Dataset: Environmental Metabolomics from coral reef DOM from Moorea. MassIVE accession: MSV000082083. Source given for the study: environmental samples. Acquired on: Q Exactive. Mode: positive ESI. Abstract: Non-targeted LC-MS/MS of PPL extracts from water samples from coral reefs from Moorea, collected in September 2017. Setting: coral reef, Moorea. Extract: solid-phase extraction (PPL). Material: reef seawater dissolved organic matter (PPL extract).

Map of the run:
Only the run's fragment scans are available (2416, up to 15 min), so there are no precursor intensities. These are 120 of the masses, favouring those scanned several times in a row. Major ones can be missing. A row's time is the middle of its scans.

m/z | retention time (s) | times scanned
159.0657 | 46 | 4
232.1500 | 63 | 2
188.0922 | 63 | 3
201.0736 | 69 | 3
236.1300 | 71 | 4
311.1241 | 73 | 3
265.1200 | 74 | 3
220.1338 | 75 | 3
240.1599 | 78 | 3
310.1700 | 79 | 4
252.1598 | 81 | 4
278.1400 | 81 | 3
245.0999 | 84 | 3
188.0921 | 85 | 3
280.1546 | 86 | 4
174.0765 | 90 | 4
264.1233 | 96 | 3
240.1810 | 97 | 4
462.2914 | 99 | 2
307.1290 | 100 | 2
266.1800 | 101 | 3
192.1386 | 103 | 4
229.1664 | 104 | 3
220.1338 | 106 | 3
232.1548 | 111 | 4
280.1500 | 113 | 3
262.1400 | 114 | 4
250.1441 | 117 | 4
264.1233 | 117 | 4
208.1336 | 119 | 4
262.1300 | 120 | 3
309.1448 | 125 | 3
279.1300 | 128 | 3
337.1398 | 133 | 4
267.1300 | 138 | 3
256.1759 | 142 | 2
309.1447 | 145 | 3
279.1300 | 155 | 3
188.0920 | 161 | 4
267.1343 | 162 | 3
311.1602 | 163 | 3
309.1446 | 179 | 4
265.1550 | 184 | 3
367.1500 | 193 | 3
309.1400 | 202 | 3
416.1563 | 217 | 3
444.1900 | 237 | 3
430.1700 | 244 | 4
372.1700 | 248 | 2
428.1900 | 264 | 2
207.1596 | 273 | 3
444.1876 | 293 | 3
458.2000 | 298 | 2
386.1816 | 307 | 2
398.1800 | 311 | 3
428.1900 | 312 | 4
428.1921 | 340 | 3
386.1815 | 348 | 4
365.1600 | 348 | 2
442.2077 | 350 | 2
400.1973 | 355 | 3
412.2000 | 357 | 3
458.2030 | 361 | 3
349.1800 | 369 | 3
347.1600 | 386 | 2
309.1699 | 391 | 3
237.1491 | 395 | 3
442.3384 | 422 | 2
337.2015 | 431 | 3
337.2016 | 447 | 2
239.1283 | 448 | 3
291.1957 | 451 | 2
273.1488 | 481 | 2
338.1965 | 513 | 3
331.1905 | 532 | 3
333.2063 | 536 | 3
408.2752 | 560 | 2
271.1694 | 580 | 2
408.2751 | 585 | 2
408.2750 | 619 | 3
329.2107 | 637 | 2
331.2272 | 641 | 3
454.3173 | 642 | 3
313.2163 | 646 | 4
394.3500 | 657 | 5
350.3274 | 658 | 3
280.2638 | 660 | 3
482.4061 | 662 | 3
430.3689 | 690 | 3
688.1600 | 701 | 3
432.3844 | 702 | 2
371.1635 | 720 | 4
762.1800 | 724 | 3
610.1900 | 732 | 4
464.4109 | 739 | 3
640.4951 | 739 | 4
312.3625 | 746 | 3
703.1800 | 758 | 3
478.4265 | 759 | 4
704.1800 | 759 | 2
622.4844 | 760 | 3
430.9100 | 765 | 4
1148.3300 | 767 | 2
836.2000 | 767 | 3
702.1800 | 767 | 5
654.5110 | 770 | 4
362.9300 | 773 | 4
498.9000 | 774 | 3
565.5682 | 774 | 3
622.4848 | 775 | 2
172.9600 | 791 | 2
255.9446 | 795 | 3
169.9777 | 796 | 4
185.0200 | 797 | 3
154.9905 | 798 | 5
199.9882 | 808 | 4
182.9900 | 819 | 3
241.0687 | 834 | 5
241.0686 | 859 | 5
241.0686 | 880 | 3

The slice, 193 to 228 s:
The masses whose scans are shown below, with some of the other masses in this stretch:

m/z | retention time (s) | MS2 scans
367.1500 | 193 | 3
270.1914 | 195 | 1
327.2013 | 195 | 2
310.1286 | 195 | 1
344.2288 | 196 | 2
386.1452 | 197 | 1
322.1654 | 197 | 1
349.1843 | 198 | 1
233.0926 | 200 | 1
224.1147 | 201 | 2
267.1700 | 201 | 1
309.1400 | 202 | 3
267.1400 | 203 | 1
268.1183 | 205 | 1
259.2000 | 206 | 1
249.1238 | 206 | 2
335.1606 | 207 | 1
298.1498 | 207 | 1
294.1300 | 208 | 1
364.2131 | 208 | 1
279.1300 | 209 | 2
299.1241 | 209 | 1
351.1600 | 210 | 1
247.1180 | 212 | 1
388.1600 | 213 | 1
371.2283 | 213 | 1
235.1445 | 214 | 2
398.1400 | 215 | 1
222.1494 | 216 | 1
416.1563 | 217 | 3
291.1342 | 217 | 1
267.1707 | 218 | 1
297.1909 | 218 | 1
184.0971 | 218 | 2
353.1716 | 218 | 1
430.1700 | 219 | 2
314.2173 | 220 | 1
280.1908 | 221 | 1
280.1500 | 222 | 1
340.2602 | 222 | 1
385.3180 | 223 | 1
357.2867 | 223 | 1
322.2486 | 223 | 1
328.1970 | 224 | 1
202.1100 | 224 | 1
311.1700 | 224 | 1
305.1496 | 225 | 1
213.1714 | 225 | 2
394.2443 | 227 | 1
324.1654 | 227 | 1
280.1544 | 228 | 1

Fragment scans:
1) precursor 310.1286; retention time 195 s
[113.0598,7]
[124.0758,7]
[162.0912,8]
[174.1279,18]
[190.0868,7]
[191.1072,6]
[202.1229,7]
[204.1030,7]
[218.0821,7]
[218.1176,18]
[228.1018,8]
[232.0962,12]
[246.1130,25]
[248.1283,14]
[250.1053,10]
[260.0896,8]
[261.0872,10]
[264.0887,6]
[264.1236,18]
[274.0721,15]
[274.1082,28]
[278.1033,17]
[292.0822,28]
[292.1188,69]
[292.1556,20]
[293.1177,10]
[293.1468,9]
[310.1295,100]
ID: The ion is C15H20NO6+. (p = 1.00).
Fragment ions: 113.0598 C6H9O2+; 124.0758 C7H10NO+; 162.0912 C10H12NO+; 174.1279 C12H16N+; 190.0868 C11H12NO2+; 191.1072 C12H15O2+; 202.1229 C13H16NO+; 204.1030 C12H14NO2+; 218.0821 C12H12NO3+ (loss of C3H8O3); 218.1176 C13H16NO2+ (loss of C2H4O4); 228.1018 C14H14NO2+; 232.0962 C13H14NO3+ (loss of C2H6O3); 246.1130 C14H16NO3+ (loss of CH2O2 + H2O); 248.1283 C14H18NO3+ (loss of CH2O3); 264.1236 C14H18NO4+ (loss of CH2O2); 274.1082 C15H16NO4+ (loss of 2 H2O); 278.1033 C14H16NO5+ (loss of CH4O); 292.1188 C15H18NO5+ (loss of H2O); 310.1295 precursor

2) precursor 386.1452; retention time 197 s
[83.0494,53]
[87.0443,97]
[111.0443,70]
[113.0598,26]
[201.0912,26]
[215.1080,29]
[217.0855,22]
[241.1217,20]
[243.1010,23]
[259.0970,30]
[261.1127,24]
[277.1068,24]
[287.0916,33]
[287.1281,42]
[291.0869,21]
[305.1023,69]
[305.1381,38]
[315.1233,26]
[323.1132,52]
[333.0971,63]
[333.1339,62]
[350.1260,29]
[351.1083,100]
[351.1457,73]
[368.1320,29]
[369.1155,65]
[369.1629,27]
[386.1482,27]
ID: Ion C17H24NO9+, likely [M+NH4]+ of C17H20O9; structure open. (p = 0.93).
Fragment ions: 83.0494 C5H7O+; 87.0443 C4H7O2+; 111.0443 C6H7O2+; 113.0598 C6H9O2+; 201.0912 C13H13O2+; 215.1080 C14H15O2+; 217.0855 C13H13O3+; 241.1217 C16H17O2+; 243.1010 C15H15O3+; 259.0970 C15H15O4+; 261.1127 C15H17O4+; 277.1068 C15H17O5+; 287.0916 C16H15O5+; 291.0869 C15H15O6+; 305.1023 C16H17O6+; 323.1132 C16H19O7+ (loss of CH5NO2); 333.0971 C17H17O7+ (loss of 2 H2O + NH3); 351.1083 C17H19O8+ (loss of H2O + NH3); 386.1482 precursor

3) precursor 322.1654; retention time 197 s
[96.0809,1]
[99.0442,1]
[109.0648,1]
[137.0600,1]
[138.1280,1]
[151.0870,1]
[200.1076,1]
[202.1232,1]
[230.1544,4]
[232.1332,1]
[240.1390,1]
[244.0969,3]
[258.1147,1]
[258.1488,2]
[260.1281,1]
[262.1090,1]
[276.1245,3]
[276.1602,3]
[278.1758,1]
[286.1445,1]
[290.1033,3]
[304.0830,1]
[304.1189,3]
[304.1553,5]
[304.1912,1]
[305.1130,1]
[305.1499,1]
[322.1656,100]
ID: Ion C17H24NO5+, likely [M+H]+ of C17H23NO5; structure open. (p = 0.88).
Fragment ions: 96.0809 C6H10N+; 99.0442 C5H7O2+; 109.0648 C7H9O+; 137.0600 C8H9O2+; 138.1280 C9H16N+; 200.1076 C13H14NO+; 202.1232 C13H16NO+; 230.1544 C15H20NO+ (loss of C2H4O4); 232.1332 C14H18NO2+ (loss of C3H6O3); 240.1390 C16H18NO+; 244.0969 C14H14NO3+; 258.1488 C16H20NO2+ (loss of CH2O2 + H2O); 260.1281 C15H18NO3+ (loss of C2H6O2); 262.1090 C14H16NO4+ (loss of C3H8O); 276.1245 C15H18NO4+ (loss of C2H6O); 276.1602 C16H22NO3+ (loss of CH2O2); 278.1758 C16H24NO3+ (loss of CO2); 286.1445 C17H20NO3+ (loss of 2 H2O); 304.1553 C17H22NO4+ (loss of H2O); 322.1656 precursor

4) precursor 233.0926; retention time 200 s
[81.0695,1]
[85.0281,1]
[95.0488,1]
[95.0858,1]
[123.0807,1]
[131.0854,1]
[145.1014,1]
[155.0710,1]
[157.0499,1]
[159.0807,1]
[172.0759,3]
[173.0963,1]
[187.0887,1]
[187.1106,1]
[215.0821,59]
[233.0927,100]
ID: Ion C12H13N2O3+, likely [M+H]+ of C12H12N2O3; structure open. (p = 0.83).
Structure candidates for C12H12N2O3 [M+H]+, most likely first: 25% nalidixic acid, CCn1cc(C(=O)O)c(=O)c2ccc(C)nc21; 7% COc1ccc2nc3n(c(=O)c2c1)CCC3O; 68% something else
Fragment ions: 172.0759 C11H10NO+ (loss of CH3NO2); 215.0821 C12H11N2O2+ (loss of H2O); 233.0927 precursor

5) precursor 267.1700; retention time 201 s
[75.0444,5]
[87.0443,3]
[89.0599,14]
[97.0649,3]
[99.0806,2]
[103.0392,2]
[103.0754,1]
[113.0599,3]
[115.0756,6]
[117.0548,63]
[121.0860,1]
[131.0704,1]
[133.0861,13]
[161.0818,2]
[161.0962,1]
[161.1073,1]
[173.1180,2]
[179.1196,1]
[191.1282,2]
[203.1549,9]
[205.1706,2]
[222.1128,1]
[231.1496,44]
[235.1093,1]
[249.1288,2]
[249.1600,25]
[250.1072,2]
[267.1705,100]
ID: The ion is C14H23N2O3+. (p = 0.96).
Fragment ions: 75.0444 C3H7O2+; 87.0443 C4H7O2+; 97.0649 C6H9O+; 113.0599 C6H9O2+; 115.0756 C6H11O2+; 117.0548 C5H9O3+; 203.1549 C13H19N2+ (loss of CH2O2 + H2O); 231.1496 C14H19N2O+ (loss of 2 H2O); 249.1600 C14H21N2O2+ (loss of H2O); 267.1705 precursor

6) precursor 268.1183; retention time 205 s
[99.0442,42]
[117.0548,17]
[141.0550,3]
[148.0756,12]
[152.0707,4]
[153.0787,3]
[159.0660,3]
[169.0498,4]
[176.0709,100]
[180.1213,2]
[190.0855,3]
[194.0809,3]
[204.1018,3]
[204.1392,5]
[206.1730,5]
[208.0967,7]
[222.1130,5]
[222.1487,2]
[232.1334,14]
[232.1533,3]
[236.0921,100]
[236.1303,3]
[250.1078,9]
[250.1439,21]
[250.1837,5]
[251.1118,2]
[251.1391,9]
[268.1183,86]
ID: Ion C13H18NO5+, likely [M+H]+ of C13H17NO5; structure open. (p = 0.85).
Fragment ions: 99.0442 C5H7O2+; 117.0548 C5H9O3+; 148.0756 C9H10NO+; 152.0707 C8H10NO2+; 169.0498 C8H9O4+ (loss of C5H9NO); 176.0709 C10H10NO2+ (loss of C3H8O3); 208.0967 C11H14NO3+ (loss of C2H4O2); 222.1130 C12H16NO3+ (loss of CH2O2); 236.0921 C12H14NO4+ (loss of CH4O); 250.1078 C13H16NO4+ (loss of H2O); 268.1183 precursor

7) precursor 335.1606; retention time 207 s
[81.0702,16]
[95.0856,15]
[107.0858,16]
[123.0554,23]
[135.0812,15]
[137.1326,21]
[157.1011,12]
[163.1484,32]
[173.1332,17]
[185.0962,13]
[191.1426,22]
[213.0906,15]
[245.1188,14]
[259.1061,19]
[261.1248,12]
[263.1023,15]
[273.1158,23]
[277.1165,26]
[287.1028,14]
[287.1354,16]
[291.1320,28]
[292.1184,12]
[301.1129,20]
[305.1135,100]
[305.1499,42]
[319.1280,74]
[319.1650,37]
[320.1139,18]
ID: Tentative composition C17H23N2O5+. This scan alone may not settle the call. (p = 0.85).
Fragment ions: 81.0702 C6H9+; 95.0856 C7H11+; 107.0858 C8H11+; 123.0554 C6H7N2O+; 135.0812 C9H11O+; 137.1326 C10H17+; 157.1011 C12H13+; 163.1484 C12H19+; 173.1332 C13H17+; 185.0962 C13H13O+; 191.1426 C13H19O+; 213.0906 C14H13O2+; 245.1188 C15H17O3+ (loss of C2H6N2O2); 261.1248 C14H17N2O3+ (loss of C3H6O2); 263.1023 C13H15N2O4+ (loss of C4H8O); 287.1028 C15H15N2O4+; 292.1184 C15H18NO5+ (loss of C2H5N); 305.1135 C15H17N2O5+ (loss of C2H6); 305.1499 C16H21N2O4+ (loss of CH2O); 319.1280 C16H19N2O5+ (loss of CH4)

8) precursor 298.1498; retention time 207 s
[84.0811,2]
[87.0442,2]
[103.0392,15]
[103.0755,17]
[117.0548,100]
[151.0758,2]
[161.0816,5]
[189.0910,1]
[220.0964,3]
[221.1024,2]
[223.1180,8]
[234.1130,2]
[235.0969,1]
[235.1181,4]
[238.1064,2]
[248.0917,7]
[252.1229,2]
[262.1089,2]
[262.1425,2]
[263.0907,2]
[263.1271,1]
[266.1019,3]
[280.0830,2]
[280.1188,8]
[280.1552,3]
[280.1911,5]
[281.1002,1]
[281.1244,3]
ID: [M+NH4]+ of C11H20O8; best candidate, uncertain: COC(=O)COCCOCCOCCOCC(=O)O. (p = 0.55). Class: Carboxylic acids and derivatives.
Structure candidates for C11H20O8 [M+NH4]+, most likely first: 55% COC(=O)COCCOCCOCCOCC(=O)O; 45% something else
Fragment ions: 103.0392 C4H7O3+; 103.0755 C5H11O2+; 117.0548 C5H9O3+; 161.0816 C7H13O4+; 223.1180 C9H19O6+ (loss of C2H5NO2)

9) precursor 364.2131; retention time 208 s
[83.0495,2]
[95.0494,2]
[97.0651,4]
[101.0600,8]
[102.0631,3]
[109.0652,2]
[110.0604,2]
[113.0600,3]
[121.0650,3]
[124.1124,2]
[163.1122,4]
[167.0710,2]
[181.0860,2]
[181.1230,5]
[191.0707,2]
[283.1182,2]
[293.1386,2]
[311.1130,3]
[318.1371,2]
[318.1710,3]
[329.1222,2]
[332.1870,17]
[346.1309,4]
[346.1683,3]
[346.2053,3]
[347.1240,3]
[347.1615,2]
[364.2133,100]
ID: Ion C20H30NO5+, likely [M+H]+ of C20H29NO5; structure open. (p = 0.70).
Fragment ions: 83.0495 C5H7O+; 95.0494 C6H7O+; 97.0651 C6H9O+; 101.0600 C5H9O2+; 109.0652 C7H9O+; 110.0604 C6H8NO+; 113.0600 C6H9O2+; 121.0650 C8H9O+; 124.1124 C8H14N+; 163.1122 C11H15O+; 167.0710 C9H11O3+; 181.0860 C10H13O3+; 181.1230 C11H17O2+; 191.0707 C11H11O3+; 293.1386 C16H21O5+ (loss of C4H9N); 318.1710 C18H24NO4+ (loss of C2H6O); 332.1870 C19H26NO4+ (loss of CH4O); 364.2133 precursor

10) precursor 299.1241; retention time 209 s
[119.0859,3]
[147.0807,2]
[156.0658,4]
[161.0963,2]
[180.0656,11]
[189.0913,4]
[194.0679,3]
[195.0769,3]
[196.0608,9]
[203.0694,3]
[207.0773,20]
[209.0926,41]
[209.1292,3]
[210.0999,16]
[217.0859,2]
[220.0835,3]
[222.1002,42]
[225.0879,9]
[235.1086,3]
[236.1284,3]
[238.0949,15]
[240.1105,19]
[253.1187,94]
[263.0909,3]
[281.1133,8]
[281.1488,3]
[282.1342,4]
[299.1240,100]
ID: The ion is C13H19N2O6+. (p = 1.00). Class: Carboxylic acids and derivatives.
Fragment ions: 180.0656 C9H10NO3+; 189.0913 C12H13O2+; 196.0608 C9H10NO4+; 207.0773 C10H11N2O3+ (loss of C3H8O3); 209.0926 C10H13N2O3+ (loss of C3H6O3); 210.0999 C10H14N2O3+•; 222.1002 C11H14N2O3+•; 225.0879 C10H13N2O4+ (loss of C3H6O2); 238.0949 C11H14N2O4+•; 240.1105 C11H16N2O4+•; 253.1187 C12H17N2O4+ (loss of CH2O2); 281.1133 C13H17N2O5+ (loss of H2O); 299.1240 precursor

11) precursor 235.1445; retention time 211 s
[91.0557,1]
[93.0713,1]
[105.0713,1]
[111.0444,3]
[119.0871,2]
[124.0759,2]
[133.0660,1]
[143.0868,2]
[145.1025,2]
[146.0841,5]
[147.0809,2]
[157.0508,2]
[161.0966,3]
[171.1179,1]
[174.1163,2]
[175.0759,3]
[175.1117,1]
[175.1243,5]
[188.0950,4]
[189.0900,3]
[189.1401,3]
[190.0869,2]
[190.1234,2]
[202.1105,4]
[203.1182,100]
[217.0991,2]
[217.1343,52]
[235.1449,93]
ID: Ion C13H19N2O2+, likely [M+H]+ of C13H18N2O2; structure open. (p = 0.71).
Fragment ions: 175.1243 C11H15N2+ (loss of C2H4O2); 203.1182 C12H15N2O+ (loss of CH4O); 217.1343 C13H17N2O+ (loss of H2O); 235.1449 precursor

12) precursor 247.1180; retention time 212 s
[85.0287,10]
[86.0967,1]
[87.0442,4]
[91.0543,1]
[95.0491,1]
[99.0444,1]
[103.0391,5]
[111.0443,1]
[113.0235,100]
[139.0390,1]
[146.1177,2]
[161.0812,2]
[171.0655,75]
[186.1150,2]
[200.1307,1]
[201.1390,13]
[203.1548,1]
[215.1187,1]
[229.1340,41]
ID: The ion is C11H19O6+. (p = 0.91).
Fragment ions: 85.0287 C4H5O2+; 87.0442 C4H7O2+; 103.0391 C4H7O3+; 113.0235 C5H5O3+; 171.0655 C8H11O4+ (loss of C3H8O2)

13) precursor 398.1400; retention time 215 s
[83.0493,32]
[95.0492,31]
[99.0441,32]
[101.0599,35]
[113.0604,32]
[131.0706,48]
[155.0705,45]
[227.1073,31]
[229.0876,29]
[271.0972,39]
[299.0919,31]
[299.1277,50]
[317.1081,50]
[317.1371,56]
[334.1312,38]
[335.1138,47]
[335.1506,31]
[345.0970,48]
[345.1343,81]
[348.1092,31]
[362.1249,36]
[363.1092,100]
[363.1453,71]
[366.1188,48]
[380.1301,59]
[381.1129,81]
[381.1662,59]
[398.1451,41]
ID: Level 4: C16H21FN5O4P | [M+H]+.
Fragment ions: 83.0493 C5H7O+; 299.0919 C11H16N4O4P+ (loss of C5H6FN); 299.1277 C12H20N4O3P+ (loss of C4H2FNO); 317.1081 C13H19FN2O4P+ (loss of C3H3N3); 335.1138 C14H18N5O3P+•; 363.1453 C16H22N5O3P+•; 380.1301 C16H20FN5O3P+ (loss of H2O); 381.1129 C16H19FN4O4P+ (loss of NH3)

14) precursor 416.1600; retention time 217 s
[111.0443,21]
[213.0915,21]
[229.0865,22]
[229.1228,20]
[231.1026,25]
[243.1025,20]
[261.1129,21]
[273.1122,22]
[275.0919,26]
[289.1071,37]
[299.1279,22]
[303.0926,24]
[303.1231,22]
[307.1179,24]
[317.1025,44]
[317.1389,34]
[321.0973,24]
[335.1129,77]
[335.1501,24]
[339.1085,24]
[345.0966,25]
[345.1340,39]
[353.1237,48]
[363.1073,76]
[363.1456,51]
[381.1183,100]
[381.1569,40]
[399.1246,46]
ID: Low-mass fragments fit 111.0443 C6H7O2+.

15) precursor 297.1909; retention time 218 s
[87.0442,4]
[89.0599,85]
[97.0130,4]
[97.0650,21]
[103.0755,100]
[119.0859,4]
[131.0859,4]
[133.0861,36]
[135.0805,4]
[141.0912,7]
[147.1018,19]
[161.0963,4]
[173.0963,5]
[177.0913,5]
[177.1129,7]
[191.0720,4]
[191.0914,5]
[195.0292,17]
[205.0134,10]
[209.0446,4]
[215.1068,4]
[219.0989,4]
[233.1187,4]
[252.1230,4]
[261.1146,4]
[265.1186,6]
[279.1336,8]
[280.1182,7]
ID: Ion C13H29O7+, likely [M+H]+ of C13H28O7; structure open. (p = 0.97).
Structure candidates for C13H28O7 [M+H]+, most likely first: 46% hexaethylene glycol monomethyl ether, COCCOCCOCCOCCOCCOCCO; 54% something else
Fragment ions: 89.0599 C4H9O2+; 97.0650 C6H9O+; 103.0755 C5H11O2+; 133.0861 C6H13O3+; 141.0912 C8H13O2+; 147.1018 C7H15O3+; 177.1129 C8H17O4+

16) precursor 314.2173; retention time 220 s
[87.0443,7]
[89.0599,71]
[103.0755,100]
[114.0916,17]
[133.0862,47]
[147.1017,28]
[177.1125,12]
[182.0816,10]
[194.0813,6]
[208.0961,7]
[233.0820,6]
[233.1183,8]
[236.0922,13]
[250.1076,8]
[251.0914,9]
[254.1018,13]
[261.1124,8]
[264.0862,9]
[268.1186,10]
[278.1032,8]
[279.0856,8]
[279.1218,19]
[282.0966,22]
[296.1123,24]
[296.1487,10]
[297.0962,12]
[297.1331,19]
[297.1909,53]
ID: Elutes with scan 15, and together they fit one molecule, C13H28O7, as [M+H]+ there and [M+NH4]+ here. That would make the ion C13H32NO7+.
Structure candidates for C13H28O7 [M+NH4]+, most likely first: 46% hexaethylene glycol monomethyl ether, COCCOCCOCCOCCOCCOCCO; 54% something else
Fragment ions: 87.0443 C4H7O2+; 89.0599 C4H9O2+; 103.0755 C5H11O2+; 133.0862 C6H13O3+; 147.1017 C7H15O3+; 297.1909 C13H29O7+ (loss of NH3)

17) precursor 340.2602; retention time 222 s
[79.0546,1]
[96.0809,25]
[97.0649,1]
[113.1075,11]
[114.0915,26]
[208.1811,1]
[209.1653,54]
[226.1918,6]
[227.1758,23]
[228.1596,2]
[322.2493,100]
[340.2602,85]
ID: The ion is C18H34N3O3+. (p = 0.99). Class: Lactams.
Fragment ions: 96.0809 C6H10N+; 113.1075 C6H13N2+; 114.0915 C6H12NO+; 209.1653 C12H21N2O+; 226.1918 C12H24N3O+; 227.1758 C12H23N2O2+; 322.2493 C18H32N3O2+ (loss of H2O); 340.2602 precursor

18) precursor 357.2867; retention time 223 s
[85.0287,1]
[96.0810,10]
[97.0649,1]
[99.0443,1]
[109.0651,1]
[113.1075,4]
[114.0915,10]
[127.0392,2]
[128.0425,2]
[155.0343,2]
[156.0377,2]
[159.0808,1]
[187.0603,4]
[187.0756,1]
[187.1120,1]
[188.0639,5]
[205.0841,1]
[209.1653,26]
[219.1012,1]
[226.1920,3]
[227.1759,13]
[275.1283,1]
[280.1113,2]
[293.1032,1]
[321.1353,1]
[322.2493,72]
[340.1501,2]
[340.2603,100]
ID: The ion is C18H37N4O3+. (p = 0.93).
Structure candidates, most likely first: 22% O=C1CCCCCNC(=O)CCCCCNC(=O)CCCCCN1 as [M+NH4]+; 5% NCCCCCC(=O)NCCCCCC(=O)NCCCCCC(N)=O as [M+H]+ (in silico); 73% something else
Fragment ions: 96.0810 C6H10N+; 114.0915 C6H12NO+; 209.1653 C12H21N2O+; 227.1759 C12H23N2O2+; 322.2493 C18H32N3O2+ (loss of H2O + NH3); 340.2603 C18H34N3O3+ (loss of NH3)

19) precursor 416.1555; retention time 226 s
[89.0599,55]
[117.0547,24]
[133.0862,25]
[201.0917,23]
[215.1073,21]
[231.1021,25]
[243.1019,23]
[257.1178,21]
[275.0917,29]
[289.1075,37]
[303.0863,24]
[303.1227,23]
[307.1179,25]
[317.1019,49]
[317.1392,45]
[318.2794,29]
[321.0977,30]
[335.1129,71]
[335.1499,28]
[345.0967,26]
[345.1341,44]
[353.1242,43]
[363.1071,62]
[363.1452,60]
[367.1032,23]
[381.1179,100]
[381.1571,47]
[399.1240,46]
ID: Ion C18H26NO10+, likely [M+NH4]+ of C18H22O10; structure open. (p = 0.96).
Fragment ions: 89.0599 C4H9O2+; 117.0547 C5H9O3+; 133.0862 C6H13O3+; 201.0917 C13H13O2+; 215.1073 C14H15O2+; 231.1021 C14H15O3+; 243.1019 C15H15O3+; 257.1178 C16H17O3+; 275.0917 C15H15O5+; 289.1075 C16H17O5+; 303.0863 C16H15O6+; 303.1227 C17H19O5+; 307.1179 C16H19O6+; 317.1019 C17H17O6+; 321.0977 C16H17O7+; 335.1129 C17H19O7+; 345.0967 C18H17O7+; 353.1242 C17H21O8+ (loss of CH5NO2); 363.1071 C18H19O8+ (loss of 2 H2O + NH3); 367.1032 C17H19O9+; 381.1179 C18H21O9+ (loss of H2O + NH3)

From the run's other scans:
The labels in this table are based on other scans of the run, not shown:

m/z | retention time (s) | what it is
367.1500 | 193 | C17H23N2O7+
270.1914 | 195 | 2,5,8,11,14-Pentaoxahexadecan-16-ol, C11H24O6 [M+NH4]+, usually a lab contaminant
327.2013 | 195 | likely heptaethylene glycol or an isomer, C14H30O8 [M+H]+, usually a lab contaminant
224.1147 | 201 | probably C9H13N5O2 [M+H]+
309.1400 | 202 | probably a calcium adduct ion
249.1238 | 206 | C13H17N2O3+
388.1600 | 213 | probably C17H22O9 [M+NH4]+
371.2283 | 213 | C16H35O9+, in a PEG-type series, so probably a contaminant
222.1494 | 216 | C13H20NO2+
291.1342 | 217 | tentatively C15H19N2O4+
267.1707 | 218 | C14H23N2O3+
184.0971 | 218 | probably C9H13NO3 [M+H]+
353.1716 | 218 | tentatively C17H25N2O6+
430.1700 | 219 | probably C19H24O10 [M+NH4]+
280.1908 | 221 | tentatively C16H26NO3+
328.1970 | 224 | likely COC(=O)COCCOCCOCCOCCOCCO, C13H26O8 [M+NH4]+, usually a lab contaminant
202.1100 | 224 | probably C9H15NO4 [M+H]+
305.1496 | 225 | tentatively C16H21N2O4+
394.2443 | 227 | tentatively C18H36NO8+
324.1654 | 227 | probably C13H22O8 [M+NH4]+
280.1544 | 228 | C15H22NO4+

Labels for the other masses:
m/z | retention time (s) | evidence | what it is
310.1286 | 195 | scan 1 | C15H20NO6+
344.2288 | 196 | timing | probably [M+NH4]+ of the molecule that gives 327.2013 (likely heptaethylene glycol or an isomer), usually a lab contaminant
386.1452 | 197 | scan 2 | probably C17H20O9 [M+NH4]+
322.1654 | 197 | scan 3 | probably C17H23NO5 [M+H]+
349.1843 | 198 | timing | probably [M+Na]+ of the molecule that gives 327.2013 (likely heptaethylene glycol or an isomer), usually a lab contaminant
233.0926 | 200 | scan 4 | probably C12H12N2O3 [M+H]+
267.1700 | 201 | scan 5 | C14H23N2O3+
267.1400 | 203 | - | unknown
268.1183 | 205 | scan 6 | probably C13H17NO5 [M+H]+
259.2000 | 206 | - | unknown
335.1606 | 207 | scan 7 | tentatively C17H23N2O5+
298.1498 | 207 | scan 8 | tentatively COC(=O)COCCOCCOCCOCC(=O)O, C11H20O8 [M+NH4]+, usually a lab contaminant
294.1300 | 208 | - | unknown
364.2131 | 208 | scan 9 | probably C20H29NO5 [M+H]+
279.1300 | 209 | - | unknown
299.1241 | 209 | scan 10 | C13H19N2O6+
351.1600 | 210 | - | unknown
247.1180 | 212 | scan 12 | C11H19O6+
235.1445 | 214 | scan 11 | probably C13H18N2O2 [M+H]+
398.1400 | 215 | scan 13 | probably C16H21FN5O4P [M+H]+
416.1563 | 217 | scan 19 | probably C18H22O10 [M+NH4]+
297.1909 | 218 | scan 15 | probably C13H28O7 [M+H]+
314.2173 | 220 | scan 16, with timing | probably [M+NH4]+ of the molecule that gives 297.1909 (C13H28O7)
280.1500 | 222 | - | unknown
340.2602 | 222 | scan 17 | C18H34N3O3+
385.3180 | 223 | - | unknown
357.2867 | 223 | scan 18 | C18H37N4O3+
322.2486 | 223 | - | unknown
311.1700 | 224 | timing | probably [M+H]+ of the molecule that gives 328.1970 (likely COC(=O)COCCOCCOCCOCCOCCO), usually a lab contaminant
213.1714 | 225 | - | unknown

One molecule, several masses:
- At 195 s, 3 masses probably come from one molecule, likely heptaethylene glycol or an isomer (C14H30O8), usually a lab contaminant: 327.2013 [M+H]+, 349.1843 [M+Na]+ and 344.2288 [M+NH4]+.
- At 218 s, 2 masses probably come from one molecule, C13H28O7: 297.1909 [M+H]+ and 314.2173 [M+NH4]+.
- At 224 s, 2 masses probably come from one molecule, likely COC(=O)COCCOCCOCCOCCOCCO (C13H26O8), usually a lab contaminant: 328.1970 [M+NH4]+ and 311.1700 [M+H]+.